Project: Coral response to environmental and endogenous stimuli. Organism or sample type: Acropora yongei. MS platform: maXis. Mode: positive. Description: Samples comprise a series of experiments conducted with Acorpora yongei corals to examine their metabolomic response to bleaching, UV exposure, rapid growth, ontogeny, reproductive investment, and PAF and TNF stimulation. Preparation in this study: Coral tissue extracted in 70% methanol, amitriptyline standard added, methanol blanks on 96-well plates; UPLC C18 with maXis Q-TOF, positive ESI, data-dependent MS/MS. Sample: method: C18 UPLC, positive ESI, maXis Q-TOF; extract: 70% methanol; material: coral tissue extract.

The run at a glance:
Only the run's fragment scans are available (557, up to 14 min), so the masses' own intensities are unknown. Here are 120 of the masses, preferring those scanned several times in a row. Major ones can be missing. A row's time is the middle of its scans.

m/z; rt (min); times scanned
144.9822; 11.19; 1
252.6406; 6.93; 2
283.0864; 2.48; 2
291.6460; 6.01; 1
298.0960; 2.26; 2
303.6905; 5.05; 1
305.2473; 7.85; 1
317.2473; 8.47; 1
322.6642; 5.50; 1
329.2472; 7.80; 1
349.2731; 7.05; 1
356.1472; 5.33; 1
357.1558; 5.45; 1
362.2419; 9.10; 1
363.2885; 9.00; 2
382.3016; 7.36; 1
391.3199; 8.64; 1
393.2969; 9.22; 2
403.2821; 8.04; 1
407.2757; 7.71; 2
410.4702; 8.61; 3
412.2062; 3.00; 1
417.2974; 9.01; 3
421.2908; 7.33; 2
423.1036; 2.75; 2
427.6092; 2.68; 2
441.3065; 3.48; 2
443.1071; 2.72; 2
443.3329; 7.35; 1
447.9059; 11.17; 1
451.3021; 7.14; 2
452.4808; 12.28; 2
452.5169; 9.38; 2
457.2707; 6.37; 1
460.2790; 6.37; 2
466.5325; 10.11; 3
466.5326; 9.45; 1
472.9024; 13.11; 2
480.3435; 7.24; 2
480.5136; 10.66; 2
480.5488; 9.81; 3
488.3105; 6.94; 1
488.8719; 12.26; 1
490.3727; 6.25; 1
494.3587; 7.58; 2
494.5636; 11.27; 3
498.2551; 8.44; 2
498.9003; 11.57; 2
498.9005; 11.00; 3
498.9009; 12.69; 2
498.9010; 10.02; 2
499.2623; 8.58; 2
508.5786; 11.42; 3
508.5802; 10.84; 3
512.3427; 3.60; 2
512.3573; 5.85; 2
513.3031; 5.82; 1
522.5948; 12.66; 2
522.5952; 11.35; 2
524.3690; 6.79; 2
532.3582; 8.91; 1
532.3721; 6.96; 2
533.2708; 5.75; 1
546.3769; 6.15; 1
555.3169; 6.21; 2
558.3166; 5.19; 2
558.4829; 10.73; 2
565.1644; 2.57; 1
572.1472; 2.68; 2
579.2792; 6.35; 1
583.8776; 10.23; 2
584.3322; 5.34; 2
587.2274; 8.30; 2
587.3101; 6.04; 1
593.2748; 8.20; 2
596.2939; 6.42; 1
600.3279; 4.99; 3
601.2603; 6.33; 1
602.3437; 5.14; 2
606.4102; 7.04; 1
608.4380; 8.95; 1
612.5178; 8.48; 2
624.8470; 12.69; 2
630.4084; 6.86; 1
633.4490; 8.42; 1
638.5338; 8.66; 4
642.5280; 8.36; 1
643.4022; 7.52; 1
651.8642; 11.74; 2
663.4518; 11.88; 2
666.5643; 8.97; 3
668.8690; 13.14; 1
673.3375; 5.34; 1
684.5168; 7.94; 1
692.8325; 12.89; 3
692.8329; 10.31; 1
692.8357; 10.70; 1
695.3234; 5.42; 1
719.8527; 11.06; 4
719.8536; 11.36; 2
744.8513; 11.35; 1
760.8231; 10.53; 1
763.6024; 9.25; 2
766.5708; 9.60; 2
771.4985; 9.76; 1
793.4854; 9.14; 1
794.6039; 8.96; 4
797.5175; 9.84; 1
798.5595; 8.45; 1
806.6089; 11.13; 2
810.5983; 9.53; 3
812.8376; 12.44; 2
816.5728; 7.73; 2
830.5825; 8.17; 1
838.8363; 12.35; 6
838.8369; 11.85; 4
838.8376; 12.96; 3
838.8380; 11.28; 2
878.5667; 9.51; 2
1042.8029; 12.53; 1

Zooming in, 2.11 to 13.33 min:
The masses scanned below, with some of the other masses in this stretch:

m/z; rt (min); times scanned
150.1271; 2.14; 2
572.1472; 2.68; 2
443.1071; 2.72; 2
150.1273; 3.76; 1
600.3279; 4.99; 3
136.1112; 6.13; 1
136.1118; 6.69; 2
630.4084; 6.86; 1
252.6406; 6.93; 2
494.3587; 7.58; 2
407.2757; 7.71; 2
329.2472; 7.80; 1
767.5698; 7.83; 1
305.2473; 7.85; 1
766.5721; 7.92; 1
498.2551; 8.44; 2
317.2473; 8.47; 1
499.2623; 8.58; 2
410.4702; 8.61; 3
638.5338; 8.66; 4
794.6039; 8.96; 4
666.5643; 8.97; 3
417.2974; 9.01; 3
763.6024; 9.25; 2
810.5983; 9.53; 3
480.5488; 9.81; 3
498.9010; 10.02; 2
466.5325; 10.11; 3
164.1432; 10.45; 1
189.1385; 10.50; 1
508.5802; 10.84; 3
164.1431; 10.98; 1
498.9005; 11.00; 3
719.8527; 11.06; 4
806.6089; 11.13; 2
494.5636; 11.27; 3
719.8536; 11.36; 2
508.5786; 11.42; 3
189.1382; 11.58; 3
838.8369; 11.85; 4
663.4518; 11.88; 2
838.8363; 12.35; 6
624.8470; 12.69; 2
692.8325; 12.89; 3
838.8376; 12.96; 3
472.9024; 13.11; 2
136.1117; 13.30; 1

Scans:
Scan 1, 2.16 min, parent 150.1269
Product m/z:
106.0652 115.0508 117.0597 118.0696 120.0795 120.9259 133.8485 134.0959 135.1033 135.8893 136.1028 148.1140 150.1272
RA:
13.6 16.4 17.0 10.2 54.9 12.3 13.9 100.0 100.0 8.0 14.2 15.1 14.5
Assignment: Composition C10H16N+; not identified further. Class: Pyridines and derivatives.
Fragment ions:
106.0652: C7H8N+ loss of C3H8
120.0795: C8H10N+ loss of C2H6
134.0959: C9H12N+ loss of CH4
150.1272: C10H16N+ (precursor)

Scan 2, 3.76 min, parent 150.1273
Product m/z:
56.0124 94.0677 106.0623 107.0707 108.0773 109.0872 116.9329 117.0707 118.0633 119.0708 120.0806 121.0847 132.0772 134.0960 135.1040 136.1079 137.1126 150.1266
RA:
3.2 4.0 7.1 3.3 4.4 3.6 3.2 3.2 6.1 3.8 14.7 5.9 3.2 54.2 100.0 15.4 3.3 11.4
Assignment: Composition C10H16N+; not identified further. Class: Pyridines and derivatives.
Fragment ions:
120.0806: C8H10N+ loss of C2H6
134.0960: C9H12N+ loss of CH4
150.1266: C10H16N+ (precursor)

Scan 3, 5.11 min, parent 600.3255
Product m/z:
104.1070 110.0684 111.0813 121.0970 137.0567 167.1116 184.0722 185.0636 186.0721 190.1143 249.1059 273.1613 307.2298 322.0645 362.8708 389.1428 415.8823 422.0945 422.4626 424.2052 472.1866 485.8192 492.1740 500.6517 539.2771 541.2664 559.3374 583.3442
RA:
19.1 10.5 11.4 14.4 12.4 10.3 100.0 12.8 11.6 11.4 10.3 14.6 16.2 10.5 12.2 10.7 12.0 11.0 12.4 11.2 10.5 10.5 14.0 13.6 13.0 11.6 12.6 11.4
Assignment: Ion formula probably C30H51NO9P+. This scan alone may not settle the call.

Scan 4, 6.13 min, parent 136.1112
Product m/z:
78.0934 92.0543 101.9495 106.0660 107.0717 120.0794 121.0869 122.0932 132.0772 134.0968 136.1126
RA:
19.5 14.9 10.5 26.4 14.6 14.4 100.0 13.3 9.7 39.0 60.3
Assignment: Composition C9H14N+; not identified further.
Fragment ions:
106.0660: C7H8N+ loss of C2H6
120.0794: C8H10N+ loss of CH4
136.1126: C9H14N+ (precursor)

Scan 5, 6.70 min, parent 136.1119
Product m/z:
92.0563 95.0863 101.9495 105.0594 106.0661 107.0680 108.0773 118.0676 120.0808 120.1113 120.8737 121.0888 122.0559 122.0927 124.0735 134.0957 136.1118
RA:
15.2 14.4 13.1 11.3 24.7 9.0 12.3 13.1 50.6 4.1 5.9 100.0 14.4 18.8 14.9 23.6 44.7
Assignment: Composition C9H14N+; not identified further.
Fragment ions:
95.0863: C7H11+ loss of C2H3N
106.0661: C7H8N+ loss of C2H6
120.0808: C8H10N+ loss of CH4
136.1118: C9H14N+ (precursor)

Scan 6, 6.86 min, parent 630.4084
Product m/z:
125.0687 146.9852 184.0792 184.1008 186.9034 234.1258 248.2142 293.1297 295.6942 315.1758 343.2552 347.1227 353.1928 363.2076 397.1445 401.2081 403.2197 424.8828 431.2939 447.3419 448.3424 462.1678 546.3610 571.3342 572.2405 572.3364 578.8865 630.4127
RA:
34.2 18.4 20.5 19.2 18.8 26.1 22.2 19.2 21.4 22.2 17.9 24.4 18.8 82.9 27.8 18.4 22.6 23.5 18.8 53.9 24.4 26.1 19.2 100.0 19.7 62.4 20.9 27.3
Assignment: A weak lead: PC 23:0, C31H62NO8P, [M+Na]+. Another ion of the same compound would help confirm this.
Fragment ions:
146.9852: C4H4O4P+
347.1227: C13H25NaO7P+
401.2081: C18H35NaO6P+
546.3610: C28H53NO7P+
571.3342: C28H53NaO8P+ loss of C3H9N
572.3364: C27H52NNaO8P+ loss of C4H10
630.4127: C31H62NNaO8P+ (precursor)

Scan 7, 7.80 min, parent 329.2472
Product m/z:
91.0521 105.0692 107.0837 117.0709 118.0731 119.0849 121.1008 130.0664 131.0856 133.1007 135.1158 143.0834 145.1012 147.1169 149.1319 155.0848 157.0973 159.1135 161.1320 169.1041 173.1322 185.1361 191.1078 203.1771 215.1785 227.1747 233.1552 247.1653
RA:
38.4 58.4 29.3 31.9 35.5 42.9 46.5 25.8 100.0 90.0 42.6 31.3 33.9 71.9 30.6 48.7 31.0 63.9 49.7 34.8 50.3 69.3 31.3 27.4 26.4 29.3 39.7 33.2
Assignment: Composition C22H33O2+; not identified further.
Fragment ions:
105.0692: C8H9+
107.0837: C8H11+
117.0709: C9H9+
119.0849: C9H11+
121.1008: C9H13+
131.0856: C10H11+
133.1007: C10H13+
135.1158: C10H15+
145.1012: C11H13+
147.1169: C11H15+
149.1319: C11H17+
155.0848: C12H11+
161.1320: C12H17+
173.1322: C13H17+
191.1078: C12H15O2+
203.1771: C15H23+
215.1785: C16H23+
233.1552: C15H21O2+ loss of C7H12

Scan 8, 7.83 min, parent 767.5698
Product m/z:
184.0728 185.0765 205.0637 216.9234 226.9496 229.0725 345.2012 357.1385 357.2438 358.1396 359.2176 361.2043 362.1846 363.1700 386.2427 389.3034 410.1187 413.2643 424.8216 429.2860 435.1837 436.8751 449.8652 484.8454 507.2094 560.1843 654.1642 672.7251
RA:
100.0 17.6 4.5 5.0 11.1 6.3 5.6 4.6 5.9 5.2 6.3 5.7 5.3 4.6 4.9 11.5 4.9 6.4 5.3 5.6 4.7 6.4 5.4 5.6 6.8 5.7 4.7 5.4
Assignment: A weak lead: SM 38:5;O3, C43H79N2O7P, [M+H]+.
Fragment ions:
184.0728: C5H15NO4P+

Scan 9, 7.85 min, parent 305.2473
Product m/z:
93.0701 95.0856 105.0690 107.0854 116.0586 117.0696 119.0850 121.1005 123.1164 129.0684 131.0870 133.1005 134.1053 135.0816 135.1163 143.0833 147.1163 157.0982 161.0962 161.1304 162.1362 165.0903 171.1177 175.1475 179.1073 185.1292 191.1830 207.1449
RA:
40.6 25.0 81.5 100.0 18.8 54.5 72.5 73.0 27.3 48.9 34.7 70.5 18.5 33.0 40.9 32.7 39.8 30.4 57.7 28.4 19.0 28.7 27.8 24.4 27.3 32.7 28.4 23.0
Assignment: Composition C20H33O2+; not identified further.
Fragment ions:
93.0701: C7H9+
95.0856: C7H11+
105.0690: C8H9+
107.0854: C8H11+
117.0696: C9H9+
119.0850: C9H11+
121.1005: C9H13+
123.1164: C9H15+
129.0684: C10H9+
131.0870: C10H11+
133.1005: C10H13+
135.0816: C9H11O+
135.1163: C10H15+
147.1163: C11H15+
161.0962: C11H13O+
165.0903: C10H13O2+
175.1475: C13H19+
179.1073: C11H15O2+

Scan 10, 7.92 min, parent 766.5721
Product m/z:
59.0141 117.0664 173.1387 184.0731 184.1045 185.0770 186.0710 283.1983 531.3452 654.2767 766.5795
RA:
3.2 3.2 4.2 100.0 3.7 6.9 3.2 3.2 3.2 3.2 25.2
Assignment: Ion formula probably C44H81NO7P+.
Fragment ions:
184.0731: C5H15NO4P+
766.5795: C44H81NO7P+ (precursor)

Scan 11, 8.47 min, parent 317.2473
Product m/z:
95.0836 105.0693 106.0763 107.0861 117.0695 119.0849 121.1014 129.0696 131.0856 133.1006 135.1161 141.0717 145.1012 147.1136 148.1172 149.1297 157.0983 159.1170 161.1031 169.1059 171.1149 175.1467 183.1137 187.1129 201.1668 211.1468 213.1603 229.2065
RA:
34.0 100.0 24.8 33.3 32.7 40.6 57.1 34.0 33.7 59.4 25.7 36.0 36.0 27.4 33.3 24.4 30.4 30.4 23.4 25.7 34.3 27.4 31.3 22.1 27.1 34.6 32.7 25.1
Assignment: Composition C21H33O2+; not identified further.
Fragment ions:
95.0836: C7H11+
105.0693: C8H9+
107.0861: C8H11+
117.0695: C9H9+
119.0849: C9H11+
121.1014: C9H13+
129.0696: C10H9+
131.0856: C10H11+
133.1006: C10H13+
135.1161: C10H15+
141.0717: C11H9+
145.1012: C11H13+
159.1170: C12H15+
171.1149: C13H15+
175.1467: C13H19+
187.1129: C13H15O+

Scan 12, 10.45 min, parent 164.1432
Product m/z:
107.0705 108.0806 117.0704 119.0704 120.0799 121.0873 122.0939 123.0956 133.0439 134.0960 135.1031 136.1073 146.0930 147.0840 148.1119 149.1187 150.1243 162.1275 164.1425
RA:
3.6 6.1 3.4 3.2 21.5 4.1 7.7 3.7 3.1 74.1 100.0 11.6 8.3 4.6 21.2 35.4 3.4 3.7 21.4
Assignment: Likely formula C11H17N ([M+H]+, ion C11H18N+).
Fragment ions:
108.0806: C7H10N+ loss of C4H8
120.0799: C8H10N+ loss of C3H8
134.0960: C9H12N+ loss of C2H6
148.1119: C10H14N+ loss of CH4
164.1425: C11H18N+ (precursor)

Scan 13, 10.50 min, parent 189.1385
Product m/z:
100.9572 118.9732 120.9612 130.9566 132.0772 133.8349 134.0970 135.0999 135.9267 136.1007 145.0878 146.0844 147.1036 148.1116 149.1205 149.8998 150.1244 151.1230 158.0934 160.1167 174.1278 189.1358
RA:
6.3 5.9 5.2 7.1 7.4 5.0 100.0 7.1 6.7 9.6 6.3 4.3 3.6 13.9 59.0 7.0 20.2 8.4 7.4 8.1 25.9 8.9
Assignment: Composition C12H17N2+; not identified further.
Fragment ions:
134.0970: C9H12N+ loss of C3H5N
148.1116: C10H14N+ loss of C2H3N

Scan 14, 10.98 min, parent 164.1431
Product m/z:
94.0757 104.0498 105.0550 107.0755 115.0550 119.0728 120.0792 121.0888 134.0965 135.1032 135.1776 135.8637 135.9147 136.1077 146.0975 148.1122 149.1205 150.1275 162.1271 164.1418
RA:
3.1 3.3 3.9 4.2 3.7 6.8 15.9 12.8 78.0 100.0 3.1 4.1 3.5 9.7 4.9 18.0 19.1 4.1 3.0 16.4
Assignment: Likely formula C11H17N ([M+H]+, ion C11H18N+). Class: Pyridines and derivatives.
Fragment ions:
120.0792: C8H10N+ loss of C3H8
134.0965: C9H12N+ loss of C2H6
148.1122: C10H14N+ loss of CH4
150.1275: C10H16N+ loss of CH2
164.1418: C11H18N+ (precursor)

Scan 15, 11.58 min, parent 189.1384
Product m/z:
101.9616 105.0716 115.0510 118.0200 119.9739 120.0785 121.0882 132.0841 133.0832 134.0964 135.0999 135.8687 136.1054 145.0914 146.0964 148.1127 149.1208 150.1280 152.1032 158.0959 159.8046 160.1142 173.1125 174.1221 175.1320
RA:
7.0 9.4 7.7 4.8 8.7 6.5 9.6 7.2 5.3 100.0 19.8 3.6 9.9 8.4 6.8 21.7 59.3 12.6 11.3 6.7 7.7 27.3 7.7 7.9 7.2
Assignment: Composition C12H17N2+; not identified further.
Fragment ions:
105.0716: C8H9+ loss of C4H8N2
134.0964: C9H12N+ loss of C3H5N
146.0964: C10H12N+ loss of C2H5N
148.1127: C10H14N+ loss of C2H3N
150.1280: C10H16N+ loss of C2HN
158.0959: C11H12N+ loss of CH5N

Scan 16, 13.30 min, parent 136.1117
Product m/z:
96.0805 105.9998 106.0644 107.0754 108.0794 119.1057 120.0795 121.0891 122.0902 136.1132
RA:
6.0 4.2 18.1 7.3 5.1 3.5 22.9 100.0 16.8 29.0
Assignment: Ion formula probably C9H14N+. This scan alone may not settle the call.
Fragment ions:
96.0805: C6H10N+ loss of C3H4
106.0644: C7H8N+ loss of C2H6
108.0794: C7H10N+ loss of C2H4
120.0795: C8H10N+ loss of CH4
136.1132: C9H14N+ (precursor)

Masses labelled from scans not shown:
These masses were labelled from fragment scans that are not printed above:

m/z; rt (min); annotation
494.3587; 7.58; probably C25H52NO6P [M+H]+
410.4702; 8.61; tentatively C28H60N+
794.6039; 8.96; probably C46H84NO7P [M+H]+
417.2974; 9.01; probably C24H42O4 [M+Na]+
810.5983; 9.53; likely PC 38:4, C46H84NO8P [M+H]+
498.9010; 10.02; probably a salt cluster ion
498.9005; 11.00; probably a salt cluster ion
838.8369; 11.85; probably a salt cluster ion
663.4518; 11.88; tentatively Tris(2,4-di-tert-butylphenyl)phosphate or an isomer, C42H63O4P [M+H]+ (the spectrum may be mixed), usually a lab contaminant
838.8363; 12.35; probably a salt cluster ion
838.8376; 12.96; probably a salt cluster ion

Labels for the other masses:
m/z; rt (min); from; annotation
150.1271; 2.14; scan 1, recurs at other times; C10H16N+ (perhaps background, or a peak's tail)
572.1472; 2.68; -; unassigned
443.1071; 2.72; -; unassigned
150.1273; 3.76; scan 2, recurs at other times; C10H16N+ (perhaps background, or a peak's tail)
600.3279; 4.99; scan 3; tentatively C30H51NO9P+
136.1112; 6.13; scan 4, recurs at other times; C9H14N+ (perhaps background, or a peak's tail)
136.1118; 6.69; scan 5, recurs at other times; C9H14N+ (perhaps background, or a peak's tail)
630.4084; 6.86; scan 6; tentatively PC 23:0, C31H62NO8P [M+Na]+
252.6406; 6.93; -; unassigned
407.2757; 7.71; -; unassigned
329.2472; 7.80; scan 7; C22H33O2+
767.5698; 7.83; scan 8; tentatively SM 38:5;O3, C43H79N2O7P [M+H]+
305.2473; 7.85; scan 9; C20H33O2+
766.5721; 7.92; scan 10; tentatively C44H81NO7P+
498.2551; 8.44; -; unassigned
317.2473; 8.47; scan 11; C21H33O2+
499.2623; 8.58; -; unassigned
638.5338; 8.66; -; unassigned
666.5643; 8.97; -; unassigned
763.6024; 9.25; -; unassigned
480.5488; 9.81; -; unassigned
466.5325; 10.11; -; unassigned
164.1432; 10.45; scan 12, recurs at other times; probably C11H17N [M+H]+ (perhaps background, or a peak's tail)
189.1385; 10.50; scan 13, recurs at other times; C12H17N2+ (perhaps background, or a peak's tail)
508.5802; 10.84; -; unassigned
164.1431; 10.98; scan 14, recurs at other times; probably C11H17N [M+H]+ (perhaps background, or a peak's tail)
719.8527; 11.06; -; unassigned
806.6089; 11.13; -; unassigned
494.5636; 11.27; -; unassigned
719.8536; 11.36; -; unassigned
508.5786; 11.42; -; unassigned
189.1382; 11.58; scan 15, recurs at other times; C12H17N2+ (perhaps background, or a peak's tail)
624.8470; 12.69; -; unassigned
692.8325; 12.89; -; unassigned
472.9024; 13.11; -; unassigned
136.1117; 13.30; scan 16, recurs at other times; tentatively C9H14N+ (perhaps background, or a peak's tail)